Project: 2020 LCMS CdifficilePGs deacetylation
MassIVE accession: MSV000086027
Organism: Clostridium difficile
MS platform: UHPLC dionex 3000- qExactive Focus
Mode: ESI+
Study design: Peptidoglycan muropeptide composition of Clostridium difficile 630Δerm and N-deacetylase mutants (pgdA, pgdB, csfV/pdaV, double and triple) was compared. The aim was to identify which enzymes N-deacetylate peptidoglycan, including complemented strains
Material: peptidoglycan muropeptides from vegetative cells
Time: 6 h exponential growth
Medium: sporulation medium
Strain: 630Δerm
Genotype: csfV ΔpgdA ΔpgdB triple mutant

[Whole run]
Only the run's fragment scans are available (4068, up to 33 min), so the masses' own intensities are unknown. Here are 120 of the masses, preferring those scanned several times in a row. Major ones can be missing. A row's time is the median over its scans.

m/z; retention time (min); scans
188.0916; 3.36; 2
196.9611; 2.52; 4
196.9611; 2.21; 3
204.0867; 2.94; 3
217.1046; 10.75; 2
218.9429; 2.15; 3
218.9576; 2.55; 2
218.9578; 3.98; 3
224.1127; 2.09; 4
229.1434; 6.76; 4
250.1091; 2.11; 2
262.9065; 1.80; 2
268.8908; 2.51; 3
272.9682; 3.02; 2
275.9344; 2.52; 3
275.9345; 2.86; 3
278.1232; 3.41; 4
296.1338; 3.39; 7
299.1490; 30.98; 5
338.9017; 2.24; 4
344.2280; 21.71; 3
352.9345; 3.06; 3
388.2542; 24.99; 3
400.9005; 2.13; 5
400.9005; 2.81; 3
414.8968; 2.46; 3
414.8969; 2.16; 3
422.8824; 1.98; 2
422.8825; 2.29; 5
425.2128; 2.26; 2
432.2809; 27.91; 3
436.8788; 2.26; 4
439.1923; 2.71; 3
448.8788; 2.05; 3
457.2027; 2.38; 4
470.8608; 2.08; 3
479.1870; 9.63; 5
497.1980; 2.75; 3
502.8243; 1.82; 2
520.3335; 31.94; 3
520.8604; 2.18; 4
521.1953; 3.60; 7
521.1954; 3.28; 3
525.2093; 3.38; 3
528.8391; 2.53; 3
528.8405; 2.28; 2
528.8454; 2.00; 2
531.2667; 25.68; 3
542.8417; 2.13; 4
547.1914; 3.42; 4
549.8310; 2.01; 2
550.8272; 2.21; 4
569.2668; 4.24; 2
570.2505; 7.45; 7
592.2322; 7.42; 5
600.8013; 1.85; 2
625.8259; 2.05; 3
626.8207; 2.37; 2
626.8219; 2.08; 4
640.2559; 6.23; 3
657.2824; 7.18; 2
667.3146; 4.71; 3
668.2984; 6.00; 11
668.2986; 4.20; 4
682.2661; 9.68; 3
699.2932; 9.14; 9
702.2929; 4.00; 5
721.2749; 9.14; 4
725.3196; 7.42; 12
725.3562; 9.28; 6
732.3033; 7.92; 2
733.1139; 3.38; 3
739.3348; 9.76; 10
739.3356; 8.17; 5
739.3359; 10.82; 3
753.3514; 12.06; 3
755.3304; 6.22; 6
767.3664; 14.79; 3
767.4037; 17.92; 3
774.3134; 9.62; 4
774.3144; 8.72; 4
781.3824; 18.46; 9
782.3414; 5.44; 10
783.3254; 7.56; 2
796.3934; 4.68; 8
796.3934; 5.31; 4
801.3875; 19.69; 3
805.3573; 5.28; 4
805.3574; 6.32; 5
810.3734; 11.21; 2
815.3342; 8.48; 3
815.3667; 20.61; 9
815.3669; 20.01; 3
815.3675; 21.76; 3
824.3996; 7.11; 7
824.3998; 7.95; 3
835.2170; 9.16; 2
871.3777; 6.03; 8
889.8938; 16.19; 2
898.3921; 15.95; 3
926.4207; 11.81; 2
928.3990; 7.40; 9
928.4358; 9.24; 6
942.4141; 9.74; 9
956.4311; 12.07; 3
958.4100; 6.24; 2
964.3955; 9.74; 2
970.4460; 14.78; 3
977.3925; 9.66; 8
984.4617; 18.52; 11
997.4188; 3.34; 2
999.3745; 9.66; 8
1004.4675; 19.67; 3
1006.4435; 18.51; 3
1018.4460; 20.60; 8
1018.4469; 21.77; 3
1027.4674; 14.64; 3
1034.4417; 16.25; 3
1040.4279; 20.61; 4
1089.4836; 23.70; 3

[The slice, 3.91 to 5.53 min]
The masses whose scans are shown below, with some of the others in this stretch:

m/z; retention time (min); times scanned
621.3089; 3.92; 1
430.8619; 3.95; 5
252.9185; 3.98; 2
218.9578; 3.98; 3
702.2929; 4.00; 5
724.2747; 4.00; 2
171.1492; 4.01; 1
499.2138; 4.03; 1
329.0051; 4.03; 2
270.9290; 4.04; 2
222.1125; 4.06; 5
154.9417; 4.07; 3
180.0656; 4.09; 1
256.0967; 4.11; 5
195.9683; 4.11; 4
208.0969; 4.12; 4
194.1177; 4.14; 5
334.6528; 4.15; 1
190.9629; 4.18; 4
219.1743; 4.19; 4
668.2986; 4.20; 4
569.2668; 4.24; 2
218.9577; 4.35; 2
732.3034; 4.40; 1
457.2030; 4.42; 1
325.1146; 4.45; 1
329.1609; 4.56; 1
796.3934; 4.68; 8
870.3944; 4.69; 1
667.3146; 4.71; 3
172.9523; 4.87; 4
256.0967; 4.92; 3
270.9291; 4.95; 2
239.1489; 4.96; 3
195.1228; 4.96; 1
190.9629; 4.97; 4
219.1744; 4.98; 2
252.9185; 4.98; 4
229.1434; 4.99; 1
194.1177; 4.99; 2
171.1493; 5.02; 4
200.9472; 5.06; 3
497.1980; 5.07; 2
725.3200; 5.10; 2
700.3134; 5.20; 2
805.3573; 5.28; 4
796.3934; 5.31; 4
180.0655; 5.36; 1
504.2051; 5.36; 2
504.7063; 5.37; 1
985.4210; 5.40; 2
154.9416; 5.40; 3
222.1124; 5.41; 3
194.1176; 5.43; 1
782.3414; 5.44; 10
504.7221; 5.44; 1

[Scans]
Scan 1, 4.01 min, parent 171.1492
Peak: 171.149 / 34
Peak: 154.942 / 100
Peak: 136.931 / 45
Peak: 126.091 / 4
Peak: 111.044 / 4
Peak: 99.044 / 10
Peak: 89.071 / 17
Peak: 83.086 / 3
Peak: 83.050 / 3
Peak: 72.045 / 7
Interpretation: Small ions: 89.071 C3H9N2O+, 72.045 C3H6NO+.

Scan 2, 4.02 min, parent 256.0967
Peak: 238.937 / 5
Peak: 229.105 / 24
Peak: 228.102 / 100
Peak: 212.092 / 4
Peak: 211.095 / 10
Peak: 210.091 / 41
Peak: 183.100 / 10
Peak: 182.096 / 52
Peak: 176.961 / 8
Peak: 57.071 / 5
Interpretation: Tentative composition C15H14NO3+.
Assigned peaks: m/z 182.096 C13H12N+ | m/z 210.091 C14H12NO+ | m/z 228.102 C14H14NO2+

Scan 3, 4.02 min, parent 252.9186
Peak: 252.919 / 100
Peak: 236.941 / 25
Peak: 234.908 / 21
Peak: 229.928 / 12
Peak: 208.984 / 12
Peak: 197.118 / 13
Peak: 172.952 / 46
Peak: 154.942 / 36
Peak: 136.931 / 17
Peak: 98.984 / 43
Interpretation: Unknown.

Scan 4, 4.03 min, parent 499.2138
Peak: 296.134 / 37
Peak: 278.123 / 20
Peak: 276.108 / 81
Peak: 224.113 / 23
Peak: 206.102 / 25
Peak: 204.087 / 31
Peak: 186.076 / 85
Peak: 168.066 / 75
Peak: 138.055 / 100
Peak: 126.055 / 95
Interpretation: Small ions: 168.066 C8H10NO3+, 138.055 C7H8NO2+, 126.055 C6H8NO2+.

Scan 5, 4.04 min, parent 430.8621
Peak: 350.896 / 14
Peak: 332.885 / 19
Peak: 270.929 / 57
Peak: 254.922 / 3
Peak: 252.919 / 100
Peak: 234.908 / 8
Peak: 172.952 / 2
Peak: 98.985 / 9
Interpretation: Likely inorganic or metal-containing ion.

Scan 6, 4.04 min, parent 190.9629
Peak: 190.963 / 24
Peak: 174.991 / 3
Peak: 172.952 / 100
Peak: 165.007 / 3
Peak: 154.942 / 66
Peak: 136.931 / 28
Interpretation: Likely inorganic or metal-containing ion.

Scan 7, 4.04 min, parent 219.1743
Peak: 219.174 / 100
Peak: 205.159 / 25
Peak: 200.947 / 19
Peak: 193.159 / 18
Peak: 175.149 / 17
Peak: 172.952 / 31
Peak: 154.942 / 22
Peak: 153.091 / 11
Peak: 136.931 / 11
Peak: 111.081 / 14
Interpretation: Composition C15H23O+; not identified further.

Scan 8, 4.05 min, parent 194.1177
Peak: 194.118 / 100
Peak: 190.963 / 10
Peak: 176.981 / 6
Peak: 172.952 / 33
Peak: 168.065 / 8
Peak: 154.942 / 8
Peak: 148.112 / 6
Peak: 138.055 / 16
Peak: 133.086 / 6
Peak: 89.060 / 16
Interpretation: Likely formula C11H15NO2 ([M+H]+, ion C11H16NO2+).

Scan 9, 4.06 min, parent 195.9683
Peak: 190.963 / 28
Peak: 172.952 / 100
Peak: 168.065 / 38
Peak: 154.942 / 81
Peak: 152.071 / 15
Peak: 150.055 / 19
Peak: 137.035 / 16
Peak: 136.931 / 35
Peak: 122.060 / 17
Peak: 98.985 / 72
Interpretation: No annotation.

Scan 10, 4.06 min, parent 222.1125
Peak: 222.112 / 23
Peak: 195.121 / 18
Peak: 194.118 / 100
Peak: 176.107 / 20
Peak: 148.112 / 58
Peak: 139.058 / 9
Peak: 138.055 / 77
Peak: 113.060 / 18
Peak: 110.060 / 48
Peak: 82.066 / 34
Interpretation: Likely formula C12H15NO3 ([M+H]+, ion C12H16NO3+).
Assigned peaks: m/z 82.066 C5H8N+ | m/z 110.060 C6H8NO+ | m/z 113.060 C6H9O2+ | m/z 138.055 C7H8NO2+ | m/z 148.112 C10H14N+ | m/z 176.107 C11H14NO+ | m/z 194.118 C11H16NO2+ | m/z 222.112 C12H16NO3+ precursor

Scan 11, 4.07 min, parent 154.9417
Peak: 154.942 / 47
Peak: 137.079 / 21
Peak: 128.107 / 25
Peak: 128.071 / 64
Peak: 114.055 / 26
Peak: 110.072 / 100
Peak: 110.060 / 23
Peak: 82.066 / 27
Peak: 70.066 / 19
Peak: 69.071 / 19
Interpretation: No confident match or formula.

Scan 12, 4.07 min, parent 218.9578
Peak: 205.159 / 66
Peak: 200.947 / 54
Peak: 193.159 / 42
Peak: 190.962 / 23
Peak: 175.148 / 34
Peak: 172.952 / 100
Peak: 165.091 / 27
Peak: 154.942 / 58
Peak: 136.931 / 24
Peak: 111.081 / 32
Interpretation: Precursor loses CO to 190.962.

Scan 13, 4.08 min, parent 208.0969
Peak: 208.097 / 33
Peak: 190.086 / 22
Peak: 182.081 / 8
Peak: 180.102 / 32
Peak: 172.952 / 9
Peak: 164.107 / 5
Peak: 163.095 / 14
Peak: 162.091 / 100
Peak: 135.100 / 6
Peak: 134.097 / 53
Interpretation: Likely formula C11H13NO3 ([M+H]+, ion C11H14NO3+).
Assigned peaks: m/z 134.097 C9H12N+ | m/z 162.091 C10H12NO+ | m/z 164.107 C10H14NO+ | m/z 180.102 C10H14NO2+ | m/z 182.081 C9H12NO3+ | m/z 190.086 C11H12NO2+ | m/z 208.097 C11H14NO3+ precursor

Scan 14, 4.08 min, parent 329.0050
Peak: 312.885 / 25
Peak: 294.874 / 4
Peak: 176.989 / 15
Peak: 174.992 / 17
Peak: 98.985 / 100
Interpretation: Tentatively sultiame, NS(=O)(=O)c1ccc(N2CCCCS2(=O)=O)cc1 or a related isomer (C10H14N2O4S2, [M+K]+). Class: Benzene and substituted derivatives.
Assigned peaks: m/z 98.985 C2H4KO2+ | m/z 176.989 C6H6KN2S+
Chance of each structure for C10H14N2O4S2 [M+K]+: sultiame, NS(=O)(=O)c1ccc(N2CCCCS2(=O)=O)cc1, p=0.41 | something else, p=0.59

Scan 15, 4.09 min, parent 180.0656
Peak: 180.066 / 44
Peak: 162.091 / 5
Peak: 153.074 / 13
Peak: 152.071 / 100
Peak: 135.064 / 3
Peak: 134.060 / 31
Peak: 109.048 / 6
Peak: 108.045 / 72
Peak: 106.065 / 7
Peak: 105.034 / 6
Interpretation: Likely formula C9H9NO3 ([M+H]+, ion C9H10NO3+).
Assigned peaks: m/z 105.034 C7H5O+ | m/z 106.065 C7H8N+ | m/z 108.045 C6H6NO+ | m/z 134.060 C8H8NO+ | m/z 152.071 C8H10NO2+ | m/z 180.066 C9H10NO3+ precursor

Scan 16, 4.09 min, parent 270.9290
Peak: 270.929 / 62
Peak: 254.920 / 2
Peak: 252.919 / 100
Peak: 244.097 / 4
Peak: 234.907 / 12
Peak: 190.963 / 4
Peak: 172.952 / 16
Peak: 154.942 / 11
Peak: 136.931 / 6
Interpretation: Likely inorganic or metal-containing ion.

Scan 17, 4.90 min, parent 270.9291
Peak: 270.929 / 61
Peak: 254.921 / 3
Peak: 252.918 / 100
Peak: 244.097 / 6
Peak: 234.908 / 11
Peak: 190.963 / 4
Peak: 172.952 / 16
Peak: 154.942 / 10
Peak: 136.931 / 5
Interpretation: Likely inorganic or metal-containing ion.

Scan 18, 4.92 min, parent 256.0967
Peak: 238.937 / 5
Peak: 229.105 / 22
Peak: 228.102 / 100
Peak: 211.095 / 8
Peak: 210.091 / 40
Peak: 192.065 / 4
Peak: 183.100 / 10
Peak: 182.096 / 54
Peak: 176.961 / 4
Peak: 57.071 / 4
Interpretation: Tentative composition C15H14NO3+.
Assigned peaks: m/z 182.096 C13H12N+ | m/z 192.065 C10H10NO3+ | m/z 210.091 C14H12NO+ | m/z 228.102 C14H14NO2+

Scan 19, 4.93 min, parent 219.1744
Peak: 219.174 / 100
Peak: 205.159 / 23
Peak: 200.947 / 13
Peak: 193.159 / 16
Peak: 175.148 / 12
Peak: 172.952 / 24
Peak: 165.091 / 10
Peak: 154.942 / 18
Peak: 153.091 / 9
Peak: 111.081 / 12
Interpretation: Composition C15H23O+; not identified further.

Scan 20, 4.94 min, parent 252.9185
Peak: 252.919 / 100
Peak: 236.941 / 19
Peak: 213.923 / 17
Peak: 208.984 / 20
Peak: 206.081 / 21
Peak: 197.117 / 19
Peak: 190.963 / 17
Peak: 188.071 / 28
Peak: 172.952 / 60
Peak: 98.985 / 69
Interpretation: No confident match or formula.

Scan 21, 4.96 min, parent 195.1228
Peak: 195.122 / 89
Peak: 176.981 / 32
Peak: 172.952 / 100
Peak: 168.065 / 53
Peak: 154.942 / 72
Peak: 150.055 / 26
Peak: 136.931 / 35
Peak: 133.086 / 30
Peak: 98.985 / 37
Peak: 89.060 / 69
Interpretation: Tentative composition C11H16NO2+. What was isolated is the M+1 isotope of that ion.

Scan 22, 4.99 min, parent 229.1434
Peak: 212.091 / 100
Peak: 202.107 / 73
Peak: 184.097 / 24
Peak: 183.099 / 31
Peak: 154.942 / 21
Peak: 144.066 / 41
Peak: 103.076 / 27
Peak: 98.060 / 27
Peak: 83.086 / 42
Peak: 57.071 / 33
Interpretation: Tentative composition C10H22NaO4+. This spectrum alone may not be enough to confirm it.

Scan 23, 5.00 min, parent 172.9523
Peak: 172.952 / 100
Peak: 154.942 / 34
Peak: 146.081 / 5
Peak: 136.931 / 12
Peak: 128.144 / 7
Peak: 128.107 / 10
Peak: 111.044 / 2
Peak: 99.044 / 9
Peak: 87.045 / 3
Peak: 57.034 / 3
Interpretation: Precursor loses H2O to 154.942, 2 H2O to 136.931.

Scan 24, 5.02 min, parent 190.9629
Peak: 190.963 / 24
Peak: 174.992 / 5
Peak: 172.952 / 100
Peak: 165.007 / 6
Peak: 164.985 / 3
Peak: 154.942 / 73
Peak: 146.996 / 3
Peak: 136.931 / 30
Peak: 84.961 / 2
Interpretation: Likely inorganic or metal-containing ion.

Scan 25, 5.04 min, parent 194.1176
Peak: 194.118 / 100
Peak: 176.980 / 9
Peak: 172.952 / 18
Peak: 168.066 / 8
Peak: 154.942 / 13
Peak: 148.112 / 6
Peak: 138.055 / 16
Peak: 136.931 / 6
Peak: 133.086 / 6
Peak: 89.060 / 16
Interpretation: Likely formula C11H15NO2 ([M+H]+, ion C11H16NO2+).

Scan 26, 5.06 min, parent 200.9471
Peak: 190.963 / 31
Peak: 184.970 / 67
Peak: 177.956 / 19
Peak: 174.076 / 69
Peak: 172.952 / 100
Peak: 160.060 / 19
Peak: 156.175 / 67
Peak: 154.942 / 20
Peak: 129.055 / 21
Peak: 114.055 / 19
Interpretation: Unknown.

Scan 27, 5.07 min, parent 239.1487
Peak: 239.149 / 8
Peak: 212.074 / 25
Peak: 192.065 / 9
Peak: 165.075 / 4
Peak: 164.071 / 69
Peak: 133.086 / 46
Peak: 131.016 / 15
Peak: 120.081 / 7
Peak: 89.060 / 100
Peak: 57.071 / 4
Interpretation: Small ions: 133.086 C6H13O3+, 120.081 C8H10N+, 89.060 C4H9O2+. Possible markers: 133.086 (polyethylene glycol unit), 89.060 (polyethylene glycol unit).

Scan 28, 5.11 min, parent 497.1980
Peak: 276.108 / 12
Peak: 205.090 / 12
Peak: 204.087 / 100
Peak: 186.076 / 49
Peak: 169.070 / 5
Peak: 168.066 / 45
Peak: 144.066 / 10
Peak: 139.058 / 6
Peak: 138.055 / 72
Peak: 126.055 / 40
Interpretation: Tentative formulas, best first: C23H33N2O8S+, score 0.08. Small ions: 168.066 C8H10NO3+, 144.066 C6H10NO3+, 138.055 C7H8NO2+, 126.055 C6H8NO2+.

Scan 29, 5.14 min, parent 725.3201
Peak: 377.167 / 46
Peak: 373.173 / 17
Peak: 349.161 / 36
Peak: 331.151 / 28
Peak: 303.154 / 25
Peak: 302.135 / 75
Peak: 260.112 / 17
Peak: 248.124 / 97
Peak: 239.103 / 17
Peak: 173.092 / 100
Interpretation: Tentative formulas, best first: C35H45N6O11+, score 0.20. Small ions: 173.092 C7H13N2O3+.

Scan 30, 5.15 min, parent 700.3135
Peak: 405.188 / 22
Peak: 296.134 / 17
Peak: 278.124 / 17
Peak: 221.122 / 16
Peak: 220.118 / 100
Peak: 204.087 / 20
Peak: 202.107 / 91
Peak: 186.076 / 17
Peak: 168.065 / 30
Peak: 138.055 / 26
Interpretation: Small ions: 168.065 C8H10NO3+, 138.055 C7H8NO2+.

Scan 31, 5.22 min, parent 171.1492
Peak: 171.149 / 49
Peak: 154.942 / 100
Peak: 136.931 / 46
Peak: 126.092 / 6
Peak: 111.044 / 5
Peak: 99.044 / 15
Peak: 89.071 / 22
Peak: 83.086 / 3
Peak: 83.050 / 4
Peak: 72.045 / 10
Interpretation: Small ions: 126.092 C7H12NO+, 89.071 C3H9N2O+, 72.045 C3H6NO+.

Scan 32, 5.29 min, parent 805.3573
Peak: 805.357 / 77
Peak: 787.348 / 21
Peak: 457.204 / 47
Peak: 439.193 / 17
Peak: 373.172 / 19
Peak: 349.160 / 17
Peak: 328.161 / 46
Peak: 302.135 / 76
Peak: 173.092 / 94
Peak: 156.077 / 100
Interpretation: Small ions: 173.092 C7H13N2O3+, 156.077 C6H10N3O2+.

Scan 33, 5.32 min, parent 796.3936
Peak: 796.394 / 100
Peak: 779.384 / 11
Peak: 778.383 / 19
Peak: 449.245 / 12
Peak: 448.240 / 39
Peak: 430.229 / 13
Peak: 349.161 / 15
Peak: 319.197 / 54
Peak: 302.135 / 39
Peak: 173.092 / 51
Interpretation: Small ions: 173.092 C7H13N2O3+.

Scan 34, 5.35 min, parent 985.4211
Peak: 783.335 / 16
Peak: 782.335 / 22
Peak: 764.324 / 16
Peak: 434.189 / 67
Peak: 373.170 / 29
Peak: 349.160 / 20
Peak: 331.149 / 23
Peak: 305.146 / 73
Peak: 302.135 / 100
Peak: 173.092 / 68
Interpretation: Precursor loses C8H13NO5 to 782.335. Small ions: 173.092 C7H13N2O3+.

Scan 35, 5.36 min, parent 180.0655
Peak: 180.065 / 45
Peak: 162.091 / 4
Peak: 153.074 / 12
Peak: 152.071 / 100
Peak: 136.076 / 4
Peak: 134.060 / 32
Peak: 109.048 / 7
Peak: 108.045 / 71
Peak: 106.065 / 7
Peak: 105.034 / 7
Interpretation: Likely formula C9H9NO3 ([M+H]+, ion C9H10NO3+).
Assigned peaks: m/z 105.034 C7H5O+ | m/z 106.065 C7H8N+ | m/z 108.045 C6H6NO+ | m/z 134.060 C8H8NO+ | m/z 152.071 C8H10NO2+ | m/z 180.065 C9H10NO3+ precursor

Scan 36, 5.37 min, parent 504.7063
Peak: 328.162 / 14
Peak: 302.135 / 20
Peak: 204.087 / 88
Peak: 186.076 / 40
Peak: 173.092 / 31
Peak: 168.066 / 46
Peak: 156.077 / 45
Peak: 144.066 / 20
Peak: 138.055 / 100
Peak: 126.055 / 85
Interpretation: Small ions: 173.092 C7H13N2O3+, 168.066 C8H10NO3+, 156.077 C6H10N3O2+, 144.066 C6H10NO3+, 138.055 C7H8NO2+, 126.055 C6H8NO2+.

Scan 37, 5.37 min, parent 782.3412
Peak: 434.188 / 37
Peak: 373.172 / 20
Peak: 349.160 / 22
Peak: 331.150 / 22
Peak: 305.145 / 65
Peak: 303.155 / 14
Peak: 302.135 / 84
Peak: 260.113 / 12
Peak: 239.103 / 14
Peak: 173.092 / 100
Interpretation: Small ions: 173.092 C7H13N2O3+.

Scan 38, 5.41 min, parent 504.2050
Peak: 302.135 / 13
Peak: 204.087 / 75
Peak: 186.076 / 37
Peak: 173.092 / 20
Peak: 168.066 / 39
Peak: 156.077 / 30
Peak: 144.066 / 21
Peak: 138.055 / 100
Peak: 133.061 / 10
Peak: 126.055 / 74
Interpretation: Tentative formulas, best first: C21H34N3O9S+, score 0.36. Small ions: 173.092 C7H13N2O3+, 168.066 C8H10NO3+, 156.077 C6H10N3O2+, 144.066 C6H10NO3+, 138.055 C7H8NO2+, 126.055 C6H8NO2+.

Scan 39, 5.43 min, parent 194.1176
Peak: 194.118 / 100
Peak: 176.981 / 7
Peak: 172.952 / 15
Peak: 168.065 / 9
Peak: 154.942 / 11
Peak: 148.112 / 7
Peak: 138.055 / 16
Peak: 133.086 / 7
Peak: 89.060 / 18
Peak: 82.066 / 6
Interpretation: Likely formula C11H15NO2 ([M+H]+, ion C11H16NO2+).
Assigned peaks: m/z 82.066 C5H8N+ | m/z 138.055 C7H8NO2+ | m/z 148.112 C10H14N+ | m/z 194.118 C11H16NO2+ precursor

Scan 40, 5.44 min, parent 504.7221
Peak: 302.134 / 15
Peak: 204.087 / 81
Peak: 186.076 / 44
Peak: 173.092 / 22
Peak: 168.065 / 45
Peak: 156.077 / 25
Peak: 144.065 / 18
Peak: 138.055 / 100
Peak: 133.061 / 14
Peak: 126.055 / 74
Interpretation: Small ions: 173.092 C7H13N2O3+, 168.065 C8H10NO3+, 156.077 C6H10N3O2+, 144.065 C6H10NO3+, 138.055 C7H8NO2+, 126.055 C6H8NO2+.

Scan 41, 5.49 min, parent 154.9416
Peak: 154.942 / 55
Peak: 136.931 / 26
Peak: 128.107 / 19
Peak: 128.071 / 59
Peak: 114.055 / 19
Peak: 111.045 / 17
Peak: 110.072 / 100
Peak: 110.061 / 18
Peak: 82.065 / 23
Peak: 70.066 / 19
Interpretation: No annotation.

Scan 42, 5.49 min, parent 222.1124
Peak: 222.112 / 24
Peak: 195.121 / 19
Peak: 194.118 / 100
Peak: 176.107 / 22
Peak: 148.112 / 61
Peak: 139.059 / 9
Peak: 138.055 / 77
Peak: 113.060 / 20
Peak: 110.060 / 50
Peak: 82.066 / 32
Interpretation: Likely formula C12H15NO3 ([M+H]+, ion C12H16NO3+).
Assigned peaks: m/z 82.066 C5H8N+ | m/z 110.060 C6H8NO+ | m/z 113.060 C6H9O2+ | m/z 138.055 C7H8NO2+ | m/z 148.112 C10H14N+ | m/z 176.107 C11H14NO+ | m/z 194.118 C11H16NO2+ | m/z 222.112 C12H16NO3+ precursor

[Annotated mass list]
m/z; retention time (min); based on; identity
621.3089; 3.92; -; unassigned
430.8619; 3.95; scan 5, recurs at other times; probably an inorganic or metal-containing ion (perhaps background, or a peak's tail)
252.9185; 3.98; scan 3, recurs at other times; unassigned (perhaps background, or a peak's tail)
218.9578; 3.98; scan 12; unassigned
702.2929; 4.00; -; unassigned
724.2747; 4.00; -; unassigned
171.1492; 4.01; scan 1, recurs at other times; unassigned (perhaps background, or a peak's tail)
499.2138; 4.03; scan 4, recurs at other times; unassigned (perhaps background, or a peak's tail)
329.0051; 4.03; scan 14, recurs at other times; tentatively sultiame or an isomer, C10H14N2O4S2 [M+K]+ (perhaps background, or a peak's tail)
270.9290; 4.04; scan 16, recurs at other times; probably an inorganic or metal-containing ion (perhaps background, or a peak's tail)
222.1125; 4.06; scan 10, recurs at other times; probably C12H15NO3 [M+H]+ (perhaps background, or a peak's tail)
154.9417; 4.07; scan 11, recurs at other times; unassigned (perhaps background, or a peak's tail)
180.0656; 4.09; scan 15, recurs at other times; probably C9H9NO3 [M+H]+ (perhaps background, or a peak's tail)
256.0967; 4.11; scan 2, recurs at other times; tentatively C15H14NO3+ (perhaps background, or a peak's tail)
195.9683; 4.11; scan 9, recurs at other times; unassigned (perhaps background, or a peak's tail)
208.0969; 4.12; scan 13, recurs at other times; probably C11H13NO3 [M+H]+ (perhaps background, or a peak's tail)
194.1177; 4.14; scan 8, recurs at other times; probably C11H15NO2 [M+H]+ (perhaps background, or a peak's tail)
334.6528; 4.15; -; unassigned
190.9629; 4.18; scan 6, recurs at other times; probably an inorganic or metal-containing ion (perhaps background, or a peak's tail)
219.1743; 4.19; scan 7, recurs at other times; probably C15H23O+ (perhaps background, or a peak's tail)
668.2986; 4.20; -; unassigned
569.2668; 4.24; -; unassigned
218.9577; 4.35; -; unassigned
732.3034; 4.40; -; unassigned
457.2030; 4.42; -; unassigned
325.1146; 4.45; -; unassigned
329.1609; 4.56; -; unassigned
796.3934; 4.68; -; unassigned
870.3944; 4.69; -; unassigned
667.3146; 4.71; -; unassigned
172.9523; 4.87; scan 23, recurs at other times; unassigned (perhaps background, or a peak's tail)
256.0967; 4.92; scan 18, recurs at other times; tentatively C15H14NO3+ (perhaps background, or a peak's tail)
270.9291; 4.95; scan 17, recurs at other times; probably an inorganic or metal-containing ion (perhaps background, or a peak's tail)
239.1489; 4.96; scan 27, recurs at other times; unassigned (perhaps background, or a peak's tail)
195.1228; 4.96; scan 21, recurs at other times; perhaps an isotope peak of C11H16NO2+ (perhaps background, or a peak's tail)
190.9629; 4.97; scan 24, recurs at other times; probably an inorganic or metal-containing ion (perhaps background, or a peak's tail)
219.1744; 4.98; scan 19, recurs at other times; probably C15H23O+ (perhaps background, or a peak's tail)
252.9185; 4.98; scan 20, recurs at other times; unassigned (perhaps background, or a peak's tail)
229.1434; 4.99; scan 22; tentatively C10H22NaO4+
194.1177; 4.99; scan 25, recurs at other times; probably C11H15NO2 [M+H]+ (perhaps background, or a peak's tail)
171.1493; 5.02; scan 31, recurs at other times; unassigned (perhaps background, or a peak's tail)
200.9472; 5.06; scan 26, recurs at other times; unassigned (perhaps background, or a peak's tail)
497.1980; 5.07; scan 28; unassigned
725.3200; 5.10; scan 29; unassigned
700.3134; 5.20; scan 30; unassigned
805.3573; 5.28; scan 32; unassigned
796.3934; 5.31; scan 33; unassigned
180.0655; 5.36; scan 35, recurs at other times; probably C9H9NO3 [M+H]+ (perhaps background, or a peak's tail)
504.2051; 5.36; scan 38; unassigned
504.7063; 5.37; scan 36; unassigned
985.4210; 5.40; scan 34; unassigned
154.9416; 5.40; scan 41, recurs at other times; unassigned (perhaps background, or a peak's tail)
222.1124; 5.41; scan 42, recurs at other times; probably C12H15NO3 [M+H]+ (perhaps background, or a peak's tail)
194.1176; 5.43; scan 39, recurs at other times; probably C11H15NO2 [M+H]+ (perhaps background, or a peak's tail)
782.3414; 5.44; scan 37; unassigned
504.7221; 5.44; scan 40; unassigned